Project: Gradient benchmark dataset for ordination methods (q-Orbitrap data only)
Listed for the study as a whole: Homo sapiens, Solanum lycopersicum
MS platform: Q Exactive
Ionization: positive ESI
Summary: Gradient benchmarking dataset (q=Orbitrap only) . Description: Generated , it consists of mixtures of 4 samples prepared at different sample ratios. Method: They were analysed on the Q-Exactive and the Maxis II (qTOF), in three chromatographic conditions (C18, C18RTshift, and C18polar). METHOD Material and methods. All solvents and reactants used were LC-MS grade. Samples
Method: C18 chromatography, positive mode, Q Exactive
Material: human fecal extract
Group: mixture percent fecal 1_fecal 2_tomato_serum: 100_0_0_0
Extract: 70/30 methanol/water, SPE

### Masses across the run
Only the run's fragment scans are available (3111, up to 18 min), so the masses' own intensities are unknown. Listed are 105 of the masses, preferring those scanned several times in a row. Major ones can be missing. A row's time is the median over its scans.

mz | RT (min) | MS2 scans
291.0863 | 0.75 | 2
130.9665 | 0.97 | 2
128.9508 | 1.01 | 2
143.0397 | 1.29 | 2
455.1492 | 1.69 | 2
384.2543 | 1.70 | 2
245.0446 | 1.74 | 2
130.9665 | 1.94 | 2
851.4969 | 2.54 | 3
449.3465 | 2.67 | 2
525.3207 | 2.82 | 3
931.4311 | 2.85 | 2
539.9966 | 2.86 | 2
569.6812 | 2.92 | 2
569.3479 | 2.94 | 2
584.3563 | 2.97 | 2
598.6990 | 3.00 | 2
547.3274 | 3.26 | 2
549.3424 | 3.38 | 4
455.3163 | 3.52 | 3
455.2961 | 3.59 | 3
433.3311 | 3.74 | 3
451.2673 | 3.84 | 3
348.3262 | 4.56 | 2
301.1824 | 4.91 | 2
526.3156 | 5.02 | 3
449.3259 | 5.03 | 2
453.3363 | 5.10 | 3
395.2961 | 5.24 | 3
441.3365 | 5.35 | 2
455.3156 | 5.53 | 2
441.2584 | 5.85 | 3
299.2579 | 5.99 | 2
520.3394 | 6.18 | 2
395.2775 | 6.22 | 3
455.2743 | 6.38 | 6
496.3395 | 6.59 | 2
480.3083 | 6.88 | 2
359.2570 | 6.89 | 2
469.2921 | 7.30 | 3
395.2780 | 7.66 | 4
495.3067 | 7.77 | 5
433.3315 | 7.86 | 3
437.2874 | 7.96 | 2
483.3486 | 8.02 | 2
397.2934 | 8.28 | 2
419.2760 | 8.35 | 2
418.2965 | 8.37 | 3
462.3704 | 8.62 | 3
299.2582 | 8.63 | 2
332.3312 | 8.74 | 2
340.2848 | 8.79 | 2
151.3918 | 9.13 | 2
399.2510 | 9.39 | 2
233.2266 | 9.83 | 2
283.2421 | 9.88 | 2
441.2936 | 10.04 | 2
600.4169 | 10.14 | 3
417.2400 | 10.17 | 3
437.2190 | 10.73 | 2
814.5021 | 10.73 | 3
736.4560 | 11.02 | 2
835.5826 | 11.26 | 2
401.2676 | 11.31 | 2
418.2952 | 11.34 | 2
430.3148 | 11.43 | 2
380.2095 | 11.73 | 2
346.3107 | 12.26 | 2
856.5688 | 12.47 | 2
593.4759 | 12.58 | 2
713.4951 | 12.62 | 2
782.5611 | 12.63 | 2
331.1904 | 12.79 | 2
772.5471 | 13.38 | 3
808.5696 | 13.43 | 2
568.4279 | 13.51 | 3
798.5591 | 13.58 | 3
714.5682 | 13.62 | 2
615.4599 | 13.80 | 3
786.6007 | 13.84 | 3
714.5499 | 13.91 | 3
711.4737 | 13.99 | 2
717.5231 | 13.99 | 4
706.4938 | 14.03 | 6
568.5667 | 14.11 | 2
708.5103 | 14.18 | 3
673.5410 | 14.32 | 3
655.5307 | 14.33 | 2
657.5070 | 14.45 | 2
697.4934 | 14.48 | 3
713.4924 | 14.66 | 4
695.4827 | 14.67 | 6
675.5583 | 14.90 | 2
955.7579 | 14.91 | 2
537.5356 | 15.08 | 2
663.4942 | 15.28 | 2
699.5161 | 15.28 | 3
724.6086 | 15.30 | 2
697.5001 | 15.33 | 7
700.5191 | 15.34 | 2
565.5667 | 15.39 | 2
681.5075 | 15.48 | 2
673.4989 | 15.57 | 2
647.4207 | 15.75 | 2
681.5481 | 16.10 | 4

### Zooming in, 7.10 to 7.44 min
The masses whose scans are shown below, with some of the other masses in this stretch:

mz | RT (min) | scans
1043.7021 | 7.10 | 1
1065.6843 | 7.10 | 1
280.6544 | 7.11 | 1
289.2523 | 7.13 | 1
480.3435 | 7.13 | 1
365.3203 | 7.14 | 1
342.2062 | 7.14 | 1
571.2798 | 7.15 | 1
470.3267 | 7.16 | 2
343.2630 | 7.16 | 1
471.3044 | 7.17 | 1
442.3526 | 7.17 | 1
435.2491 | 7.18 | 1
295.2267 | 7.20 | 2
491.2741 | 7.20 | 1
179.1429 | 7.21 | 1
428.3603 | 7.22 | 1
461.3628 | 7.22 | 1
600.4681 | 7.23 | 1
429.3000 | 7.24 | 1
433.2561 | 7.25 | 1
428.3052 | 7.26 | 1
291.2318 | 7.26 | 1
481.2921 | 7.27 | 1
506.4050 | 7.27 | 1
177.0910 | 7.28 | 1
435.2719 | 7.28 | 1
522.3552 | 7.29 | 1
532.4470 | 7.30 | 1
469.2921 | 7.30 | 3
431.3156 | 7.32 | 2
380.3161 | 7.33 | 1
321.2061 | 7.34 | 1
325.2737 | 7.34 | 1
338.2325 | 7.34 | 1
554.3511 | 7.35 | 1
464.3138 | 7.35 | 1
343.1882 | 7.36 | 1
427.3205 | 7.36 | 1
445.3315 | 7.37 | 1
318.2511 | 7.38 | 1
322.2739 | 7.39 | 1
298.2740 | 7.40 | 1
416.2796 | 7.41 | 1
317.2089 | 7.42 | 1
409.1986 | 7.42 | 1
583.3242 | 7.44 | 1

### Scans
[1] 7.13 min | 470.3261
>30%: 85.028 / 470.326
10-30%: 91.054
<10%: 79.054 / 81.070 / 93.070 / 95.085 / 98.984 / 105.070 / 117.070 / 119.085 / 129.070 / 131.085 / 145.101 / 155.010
Ion formula C29H44NO4+; adduct and structure open. Class: Fatty Acyls.
Annotated peaks:
  79.054 = C6H7+
  81.070 = C6H9+
  85.028 = C4H5O2+
  91.054 = C7H7+
  93.070 = C7H9+
  95.085 = C7H11+
  105.070 = C8H9+
  117.070 = C9H9+
  131.085 = C10H11+
  470.326 = C29H44NO4+ precursor

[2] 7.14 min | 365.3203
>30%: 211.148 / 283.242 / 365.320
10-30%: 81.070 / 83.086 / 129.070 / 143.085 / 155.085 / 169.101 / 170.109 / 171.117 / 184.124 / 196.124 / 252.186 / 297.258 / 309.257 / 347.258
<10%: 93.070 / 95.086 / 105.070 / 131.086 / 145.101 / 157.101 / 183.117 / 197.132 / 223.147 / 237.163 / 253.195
Tentative composition C27H41+.
Structure candidates, most likely first:
  Cc1cc2c(c3c1C(C(C)CCCC(C)C)CC3)CCC1CC(O)CCC21C as [M+H-H2O]+ (9%)
  Cc1c2c(cc3c1CCC1(C)C3CCC1C(C)CCCC(C)C)C=CCC2 as [M+H]+ (5%)
  something else (86%)
Annotated peaks:
  81.070 = C6H9+
  83.086 = C6H11+
  93.070 = C7H9+
  95.086 = C7H11+
  105.070 = C8H9+
  129.070 = C10H9+
  131.086 = C10H11+
  143.085 = C11H11+
  145.101 = C11H13+
  155.085 = C12H11+
  157.101 = C12H13+
  169.101 = C13H13+
  170.109 = C13H14+•
  171.117 = C13H15+
  183.117 = C14H15+
  184.124 = C14H16+•
  196.124 = C15H16+•
  197.132 = C15H17+
  211.148 = C16H19+
  223.147 = C17H19+
  237.163 = C18H21+
  252.186 = C19H24+•
  253.195 = C19H25+
  283.242 = C21H31+
  297.258 = C22H33+
  309.257 = C23H33+
  365.320 = C27H41+ precursor

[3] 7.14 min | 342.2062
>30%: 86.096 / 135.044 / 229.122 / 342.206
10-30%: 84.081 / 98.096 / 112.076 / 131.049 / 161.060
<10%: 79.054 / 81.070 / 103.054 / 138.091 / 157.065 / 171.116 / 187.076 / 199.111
Ion formula C21H28NO3+; adduct and structure open. Class: Benzodioxoles.
Annotated peaks:
  79.054 = C6H7+
  84.081 = C5H10N+
  86.096 = C5H12N+
  98.096 = C6H12N+
  112.076 = C6H10NO+
  131.049 = C9H7O+
  135.044 = C8H7O2+
  138.091 = C8H12NO+
  161.060 = C10H9O2+
  199.111 = C14H15O+
  229.122 = C15H17O2+
  342.206 = C21H28NO3+ precursor

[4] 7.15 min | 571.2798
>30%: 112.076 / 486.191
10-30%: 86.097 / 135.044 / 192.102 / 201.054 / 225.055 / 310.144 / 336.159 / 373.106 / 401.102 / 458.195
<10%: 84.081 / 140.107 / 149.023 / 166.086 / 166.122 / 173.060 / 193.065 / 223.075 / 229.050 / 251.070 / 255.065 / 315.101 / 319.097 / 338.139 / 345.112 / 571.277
Likely formula C34H38N2O6 ([M+H]+, ion C34H39N2O6+). Class: Benzodioxoles.
Structure candidates for C34H38N2O6 [M+H]+, most likely first:
  O=C(C1C=CC(c2ccc3c(c2)OCO3)C(C=Cc2ccc3c(c2)OCO3)C1C(=O)N1CCCCC1)N1CCCCC1 (14%)
  O=C(C1C=CC(c2ccc3c(c2)OCO3)C(C(=O)N2CCCCC2)C1C=Cc1ccc2c(c1)OCO2)N1CCCCC1 (5%)
  O=C(C=CC1C(C(=O)N2CCCCC2)C(C=Cc2ccc3c(c2)OCO3)C1c1ccc2c(c1)OCO2)N1CCCCC1 (3%)
  O=C(C=CC1C(C(=O)N2CCCCC2)C=CC(c2ccc3c(c2)OCO3)C1c1ccc2c(c1)OCO2)N1CCCCC1 (3%)
  something else (75%)
Annotated peaks:
  84.081 = C5H10N+
  86.097 = C5H12N+
  112.076 = C6H10NO+
  135.044 = C8H7O2+
  140.107 = C8H14NO+
  166.086 = C9H12NO2+
  166.122 = C10H16NO+
  173.060 = C11H9O2+
  192.102 = C11H14NO2+
  201.054 = C12H9O3+
  223.075 = C15H11O2+
  225.055 = C14H9O3+
  251.070 = C16H11O3+
  255.065 = C15H11O4+
  310.144 = C19H20NO3+
  315.101 = C21H15O3+
  336.159 = C21H22NO3+
  338.139 = C20H20NO4+
  345.112 = C22H17O4+
  373.106 = C23H17O5+
  401.102 = C24H17O6+
  458.195 = C28H28NO5+
  486.191 = C29H28NO6+
  571.277 = C34H39N2O6+ precursor

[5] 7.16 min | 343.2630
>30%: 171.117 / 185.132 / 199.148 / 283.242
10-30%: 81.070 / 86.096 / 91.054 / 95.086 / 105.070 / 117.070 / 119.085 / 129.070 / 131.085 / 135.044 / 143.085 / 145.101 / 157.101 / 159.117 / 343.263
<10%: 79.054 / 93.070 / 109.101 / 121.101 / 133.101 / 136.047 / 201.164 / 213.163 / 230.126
Precursor loses C2H4O2 to 283.242. Low-mass fragments fit 171.117 C13H15+, 159.117 C12H15+, 157.101 C12H13+, 145.101 C11H13+, 143.085 C11H11+, 131.085 C10H11+, 129.070 C10H9+, 119.085 C9H11+, 117.070 C9H9+, 109.101 C8H13+, 105.070 C8H9+, 95.086 C7H11+, 93.070 C7H9+, 91.054 C7H7+, 86.096 C5H12N+, 81.070 C6H9+, 79.054 C6H7+. Formula: undetermined. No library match.

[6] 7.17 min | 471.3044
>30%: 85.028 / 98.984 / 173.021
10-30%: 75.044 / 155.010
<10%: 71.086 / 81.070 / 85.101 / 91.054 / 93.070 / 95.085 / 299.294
Tentative composition C22H44N2NaO7+. Another ion of the same compound would help confirm this.
Annotated peaks:
  71.086 = C5H11+
  75.044 = C3H7O2+
  85.028 = C4H5O2+
  85.101 = C6H13+
  299.294 = C19H39O2+

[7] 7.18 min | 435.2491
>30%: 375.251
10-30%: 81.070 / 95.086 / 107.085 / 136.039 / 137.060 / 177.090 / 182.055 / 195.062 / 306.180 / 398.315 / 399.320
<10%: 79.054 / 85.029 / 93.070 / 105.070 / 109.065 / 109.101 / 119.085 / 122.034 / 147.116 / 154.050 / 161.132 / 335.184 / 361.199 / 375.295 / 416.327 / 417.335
Tentative composition C23H35N2O6+.

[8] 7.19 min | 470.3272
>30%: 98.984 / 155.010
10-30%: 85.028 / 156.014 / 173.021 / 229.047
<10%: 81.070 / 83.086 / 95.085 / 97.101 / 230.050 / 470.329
Ion formula C29H44NO4+; adduct and structure open. A better scan would help confirm this. Some main peaks are unassigned, so the spectrum may be mixed.

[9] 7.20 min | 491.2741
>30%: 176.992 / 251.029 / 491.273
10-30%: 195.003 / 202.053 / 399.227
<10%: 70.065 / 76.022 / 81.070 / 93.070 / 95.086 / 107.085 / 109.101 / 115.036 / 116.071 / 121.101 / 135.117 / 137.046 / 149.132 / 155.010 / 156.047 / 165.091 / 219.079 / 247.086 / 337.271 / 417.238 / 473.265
Likely the lipid LPG O-16:1 (C22H45O8P, [M+Na]+).
Annotated peaks:
  81.070 = C6H9+
  93.070 = C7H9+
  95.086 = C7H11+
  107.085 = C8H11+
  109.101 = C8H13+
  115.036 = C3H8NaO3+
  165.091 = C10H13O2+
  176.992 = C3H7NaO5P+
  195.003 = C3H9NaO6P+
  251.029 = C6H13NaO7P+
  337.271 = C19H38NaO3+
  399.227 = C19H37NaO5P+
  473.265 = C22H43NaO7P+
  491.273 = C22H45NaO8P+ precursor

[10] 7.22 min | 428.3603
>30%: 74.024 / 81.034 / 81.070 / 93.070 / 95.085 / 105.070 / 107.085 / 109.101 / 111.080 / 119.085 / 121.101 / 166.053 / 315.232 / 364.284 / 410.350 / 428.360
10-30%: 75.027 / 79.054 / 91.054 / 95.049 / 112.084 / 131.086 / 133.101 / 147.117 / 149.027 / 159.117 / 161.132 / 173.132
Precursor loses H2O to 410.350. Low-mass fragments fit 173.132 C13H17+, 161.132 C12H17+, 159.117 C12H15+, 147.117 C11H15+, 131.086 C10H11+, 119.085 C9H11+, 111.080 C7H11O+, 109.101 C8H13+, 107.085 C8H11+, 105.070 C8H9+, 95.085 C7H11+, 95.049 C6H7O+, 93.070 C7H9+, 91.054 C7H7+, 81.070 C6H9+, 81.034 C5H5O+, 79.054 C6H7+, 74.024 C2H4NO2+. Often a marker: 91.054 (benzyl or tropylium); isomers are possible. Formula: undetermined. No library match.

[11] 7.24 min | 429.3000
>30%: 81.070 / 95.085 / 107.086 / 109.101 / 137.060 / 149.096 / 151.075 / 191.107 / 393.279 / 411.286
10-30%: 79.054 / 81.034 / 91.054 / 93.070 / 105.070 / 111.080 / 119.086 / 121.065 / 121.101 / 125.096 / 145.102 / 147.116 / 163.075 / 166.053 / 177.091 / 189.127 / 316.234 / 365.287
Precursor loses 2 H2O to 393.279. Low-mass fragments fit 149.096 C10H13O+, 145.102 C11H13+, 125.096 C8H13O+, 121.065 C8H9O+, 119.086 C9H11+, 111.080 C7H11O+, 109.101 C8H13+, 107.086 C8H11+, 105.070 C8H9+, 95.085 C7H11+, 93.070 C7H9+, 91.054 C7H7+, 81.070 C6H9+, 81.034 C5H5O+, 79.054 C6H7+. Often a marker: 91.054 (benzyl or tropylium); isomers are possible. Formula: undetermined. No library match.

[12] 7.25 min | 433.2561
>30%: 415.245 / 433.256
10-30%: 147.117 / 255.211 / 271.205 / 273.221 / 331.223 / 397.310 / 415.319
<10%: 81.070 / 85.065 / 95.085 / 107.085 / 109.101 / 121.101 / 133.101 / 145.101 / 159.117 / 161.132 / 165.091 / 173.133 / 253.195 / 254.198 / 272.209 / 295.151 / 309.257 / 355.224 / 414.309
Tentative composition C23H38NaO6+.
Annotated peaks:
  81.070 = C6H9+
  85.065 = C5H9O+
  95.085 = C7H11+
  107.085 = C8H11+
  109.101 = C8H13+
  145.101 = C11H13+
  147.117 = C11H15+
  159.117 = C12H15+
  161.132 = C12H17+
  165.091 = C10H13O2+
  173.133 = C13H17+
  255.211 = C19H27+
  271.205 = C19H27O+
  273.221 = C19H29O+
  295.151 = C14H24NaO5+
  331.223 = C19H32NaO3+
  355.224 = C21H32NaO3+
  415.245 = C23H36NaO5+
  433.256 = C23H38NaO6+ precursor

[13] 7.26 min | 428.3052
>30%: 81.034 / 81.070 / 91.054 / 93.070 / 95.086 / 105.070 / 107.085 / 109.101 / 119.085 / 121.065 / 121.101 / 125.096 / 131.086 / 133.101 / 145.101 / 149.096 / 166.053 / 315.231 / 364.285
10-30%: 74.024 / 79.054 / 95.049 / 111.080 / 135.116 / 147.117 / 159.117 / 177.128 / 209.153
Low-mass fragments fit 159.117 C12H15+, 149.096 C10H13O+, 147.117 C11H15+, 145.101 C11H13+, 131.086 C10H11+, 125.096 C8H13O+, 121.065 C8H9O+, 119.085 C9H11+, 111.080 C7H11O+, 109.101 C8H13+, 107.085 C8H11+, 105.070 C8H9+, 95.086 C7H11+, 95.049 C6H7O+, 93.070 C7H9+, 91.054 C7H7+, 81.070 C6H9+, 81.034 C5H5O+, 79.054 C6H7+, 74.024 C2H4NO2+. Often a marker: 91.054 (benzyl or tropylium); isomers are possible. Formula: undetermined. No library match.

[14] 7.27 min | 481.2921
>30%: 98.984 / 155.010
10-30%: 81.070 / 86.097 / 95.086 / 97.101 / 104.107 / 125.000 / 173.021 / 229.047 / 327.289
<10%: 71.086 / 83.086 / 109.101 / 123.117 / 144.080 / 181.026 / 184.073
Low-mass fragments fit 104.107 C5H14NO+, 97.101 C7H13+, 95.086 C7H11+, 86.097 C5H12N+, 83.086 C6H11+, 81.070 C6H9+. Often a marker: 104.107 (choline); isomers are possible. Formula: undetermined. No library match.

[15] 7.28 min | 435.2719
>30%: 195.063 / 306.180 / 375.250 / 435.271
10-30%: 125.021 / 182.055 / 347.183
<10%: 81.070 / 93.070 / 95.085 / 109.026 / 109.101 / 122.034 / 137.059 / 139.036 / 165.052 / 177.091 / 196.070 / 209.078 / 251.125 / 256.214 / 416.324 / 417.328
Likely formula C23H40O6 ([M+Na]+, ion C23H40NaO6+).
Annotated peaks:
  81.070 = C6H9+
  95.085 = C7H11+
  125.021 = C4H6NaO3+
  165.052 = C7H10NaO3+
  195.063 = C8H12NaO4+
  209.078 = C9H14NaO4+
  251.125 = C12H20NaO4+
  347.183 = C18H28NaO5+
  375.250 = C21H36NaO4+
  435.271 = C23H40NaO6+ precursor

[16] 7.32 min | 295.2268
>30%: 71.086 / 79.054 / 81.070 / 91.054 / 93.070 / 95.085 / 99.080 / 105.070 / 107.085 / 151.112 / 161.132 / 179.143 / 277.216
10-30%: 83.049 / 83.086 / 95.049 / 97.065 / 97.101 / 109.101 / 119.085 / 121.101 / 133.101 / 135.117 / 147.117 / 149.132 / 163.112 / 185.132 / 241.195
Likely formula C18H30O3 ([M+H]+, ion C18H31O3+). Class: Fatty Acyls.
Annotated peaks:
  71.086 = C5H11+
  79.054 = C6H7+
  81.070 = C6H9+
  83.049 = C5H7O+
  83.086 = C6H11+
  91.054 = C7H7+
  93.070 = C7H9+
  95.049 = C6H7O+
  95.085 = C7H11+
  97.065 = C6H9O+
  97.101 = C7H13+
  99.080 = C6H11O+
  105.070 = C8H9+
  107.085 = C8H11+
  109.101 = C8H13+
  119.085 = C9H11+
  147.117 = C11H15+
  149.132 = C11H17+
  151.112 = C10H15O+
  161.132 = C12H17+
  163.112 = C11H15O+
  179.143 = C12H19O+
  241.195 = C18H25+
  277.216 = C18H29O2+

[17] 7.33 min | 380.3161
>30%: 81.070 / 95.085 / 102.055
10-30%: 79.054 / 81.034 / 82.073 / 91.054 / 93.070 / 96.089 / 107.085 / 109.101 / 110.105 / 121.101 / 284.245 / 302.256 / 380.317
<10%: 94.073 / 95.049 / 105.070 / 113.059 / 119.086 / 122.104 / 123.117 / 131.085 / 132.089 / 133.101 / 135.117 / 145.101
Likely formula C23H41NO3 ([M+H]+, ion C23H42NO3+).
Annotated peaks:
  79.054 = C6H7+
  81.034 = C5H5O+
  81.070 = C6H9+
  91.054 = C7H7+
  93.070 = C7H9+
  95.049 = C6H7O+
  95.085 = C7H11+
  102.055 = C4H8NO2+
  105.070 = C8H9+
  107.085 = C8H11+
  109.101 = C8H13+
  113.059 = C6H9O2+
  119.086 = C9H11+
  131.085 = C10H11+
  145.101 = C11H13+
  380.317 = C23H42NO3+ precursor

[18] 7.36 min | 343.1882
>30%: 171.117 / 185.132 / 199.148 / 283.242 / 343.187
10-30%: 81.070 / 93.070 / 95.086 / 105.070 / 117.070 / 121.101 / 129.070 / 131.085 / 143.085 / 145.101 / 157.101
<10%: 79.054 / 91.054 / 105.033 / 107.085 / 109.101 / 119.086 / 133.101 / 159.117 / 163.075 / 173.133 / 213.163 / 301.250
Ion formula C19H28NaO4+; adduct and structure open. Another ion of the same compound would help confirm this.
Annotated peaks:
  79.054 = C6H7+
  81.070 = C6H9+
  91.054 = C7H7+
  93.070 = C7H9+
  95.086 = C7H11+
  105.033 = C7H5O+
  105.070 = C8H9+
  107.085 = C8H11+
  109.101 = C8H13+
  117.070 = C9H9+
  119.086 = C9H11+
  129.070 = C10H9+
  131.085 = C10H11+
  143.085 = C11H11+
  145.101 = C11H13+
  157.101 = C12H13+
  159.117 = C12H15+
  163.075 = C10H11O2+
  171.117 = C13H15+
  173.133 = C13H17+
  185.132 = C14H17+
  199.148 = C15H19+
  213.163 = C16H21+
  343.187 = C19H28NaO4+ precursor

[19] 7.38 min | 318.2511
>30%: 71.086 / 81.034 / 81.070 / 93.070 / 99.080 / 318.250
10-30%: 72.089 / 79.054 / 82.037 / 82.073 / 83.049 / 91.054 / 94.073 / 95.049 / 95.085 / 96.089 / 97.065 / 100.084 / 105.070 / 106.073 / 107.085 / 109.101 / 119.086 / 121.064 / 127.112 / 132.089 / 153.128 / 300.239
Ion formula C21H33O2+; adduct and structure open. The selected precursor is its M+1 isotope peak.

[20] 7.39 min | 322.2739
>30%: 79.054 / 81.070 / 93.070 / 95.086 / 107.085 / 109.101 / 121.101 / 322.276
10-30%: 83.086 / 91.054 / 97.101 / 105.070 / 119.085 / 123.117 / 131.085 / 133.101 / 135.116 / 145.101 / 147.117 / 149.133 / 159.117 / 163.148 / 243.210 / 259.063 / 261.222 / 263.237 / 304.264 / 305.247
A weak lead: NAE 18:3, C20H35NO2, [M+H]+.
Annotated peaks:
  79.054 = C6H7+
  81.070 = C6H9+
  83.086 = C6H11+
  91.054 = C7H7+
  93.070 = C7H9+
  95.086 = C7H11+
  97.101 = C7H13+
  105.070 = C8H9+
  107.085 = C8H11+
  109.101 = C8H13+
  119.085 = C9H11+
  131.085 = C10H11+
  145.101 = C11H13+
  147.117 = C11H15+
  149.133 = C11H17+
  159.117 = C12H15+
  163.148 = C12H19+
  243.210 = C18H27+
  261.222 = C18H29O+
  263.237 = C18H31O+
  304.264 = C20H34NO+
  305.247 = C20H33O2+
  322.276 = C20H36NO2+ precursor

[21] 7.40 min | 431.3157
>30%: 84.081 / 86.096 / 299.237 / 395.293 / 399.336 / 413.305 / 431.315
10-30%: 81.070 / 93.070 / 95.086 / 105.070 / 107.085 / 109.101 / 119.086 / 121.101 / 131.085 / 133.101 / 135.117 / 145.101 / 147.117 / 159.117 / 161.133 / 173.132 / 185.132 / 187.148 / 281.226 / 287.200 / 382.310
Precursor loses H2O to 413.305, 2 H2O to 395.293. Low-mass fragments fit 173.132 C13H17+, 161.133 C12H17+, 159.117 C12H15+, 147.117 C11H15+, 145.101 C11H13+, 131.085 C10H11+, 119.086 C9H11+, 109.101 C8H13+, 107.085 C8H11+, 105.070 C8H9+, 95.086 C7H11+, 93.070 C7H9+, 86.096 C5H12N+, 84.081 C5H10N+, 81.070 C6H9+. Often a marker: 86.096 (leucine or isoleucine immonium), 84.081 (lysine or pipecolate immonium); isomers are possible. Formula: undetermined. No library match.

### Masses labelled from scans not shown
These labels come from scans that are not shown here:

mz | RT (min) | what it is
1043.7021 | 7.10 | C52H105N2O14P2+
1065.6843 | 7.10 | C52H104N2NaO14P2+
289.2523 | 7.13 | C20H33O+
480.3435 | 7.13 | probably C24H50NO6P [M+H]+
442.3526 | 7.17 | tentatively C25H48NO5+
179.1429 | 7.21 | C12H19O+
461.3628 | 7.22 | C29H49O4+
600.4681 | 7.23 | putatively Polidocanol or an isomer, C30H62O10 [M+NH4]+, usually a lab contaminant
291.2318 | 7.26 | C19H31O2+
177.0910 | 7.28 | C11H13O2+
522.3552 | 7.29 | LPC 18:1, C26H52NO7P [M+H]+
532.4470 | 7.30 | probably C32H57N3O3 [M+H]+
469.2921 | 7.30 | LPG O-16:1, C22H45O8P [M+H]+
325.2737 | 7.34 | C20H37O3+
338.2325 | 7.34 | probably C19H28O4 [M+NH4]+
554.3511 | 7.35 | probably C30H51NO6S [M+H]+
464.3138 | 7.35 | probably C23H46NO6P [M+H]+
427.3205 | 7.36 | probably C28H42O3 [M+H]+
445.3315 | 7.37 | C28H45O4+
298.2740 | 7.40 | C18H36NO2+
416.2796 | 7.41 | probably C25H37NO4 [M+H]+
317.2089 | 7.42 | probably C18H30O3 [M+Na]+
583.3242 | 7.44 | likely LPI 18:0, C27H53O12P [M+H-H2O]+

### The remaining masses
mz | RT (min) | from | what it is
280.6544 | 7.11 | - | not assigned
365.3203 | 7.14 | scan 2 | tentatively C27H41+
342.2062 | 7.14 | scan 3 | C21H28NO3+
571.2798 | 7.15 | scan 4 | probably C34H38N2O6 [M+H]+
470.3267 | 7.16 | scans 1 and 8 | C29H44NO4+
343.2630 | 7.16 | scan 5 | not assigned
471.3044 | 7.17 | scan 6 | tentatively C22H44N2NaO7+
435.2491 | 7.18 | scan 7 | tentatively C23H35N2O6+
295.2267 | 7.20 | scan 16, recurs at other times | probably C18H30O3 [M+H]+ (perhaps background, or a peak's tail)
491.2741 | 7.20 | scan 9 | likely LPG O-16:1, C22H45O8P [M+Na]+
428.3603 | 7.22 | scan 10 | not assigned
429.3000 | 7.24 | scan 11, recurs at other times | not assigned (perhaps background, or a peak's tail)
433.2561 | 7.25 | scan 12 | tentatively C23H38NaO6+
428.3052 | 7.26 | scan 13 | not assigned
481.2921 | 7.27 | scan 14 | not assigned
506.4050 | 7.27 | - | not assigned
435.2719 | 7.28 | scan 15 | probably C23H40O6 [M+Na]+
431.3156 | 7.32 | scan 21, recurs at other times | not assigned (perhaps background, or a peak's tail)
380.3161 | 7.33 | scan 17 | probably C23H41NO3 [M+H]+
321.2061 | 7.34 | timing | probably [M+H]+ of the molecule that gives 338.2325 (C19H28O4)
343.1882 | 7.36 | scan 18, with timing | probably [M+Na]+ of the molecule that gives 338.2325 (C19H28O4)
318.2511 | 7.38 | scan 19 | perhaps an isotope peak of C21H33O2+
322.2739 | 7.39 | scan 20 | tentatively NAE 18:3, C20H35NO2 [M+H]+
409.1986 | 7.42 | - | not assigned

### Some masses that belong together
- At 7.34 min, 3 masses probably come from one molecule, C19H28O4: 338.2325 [M+NH4]+, 321.2061 [M+H]+ and 343.1882 [M+Na]+.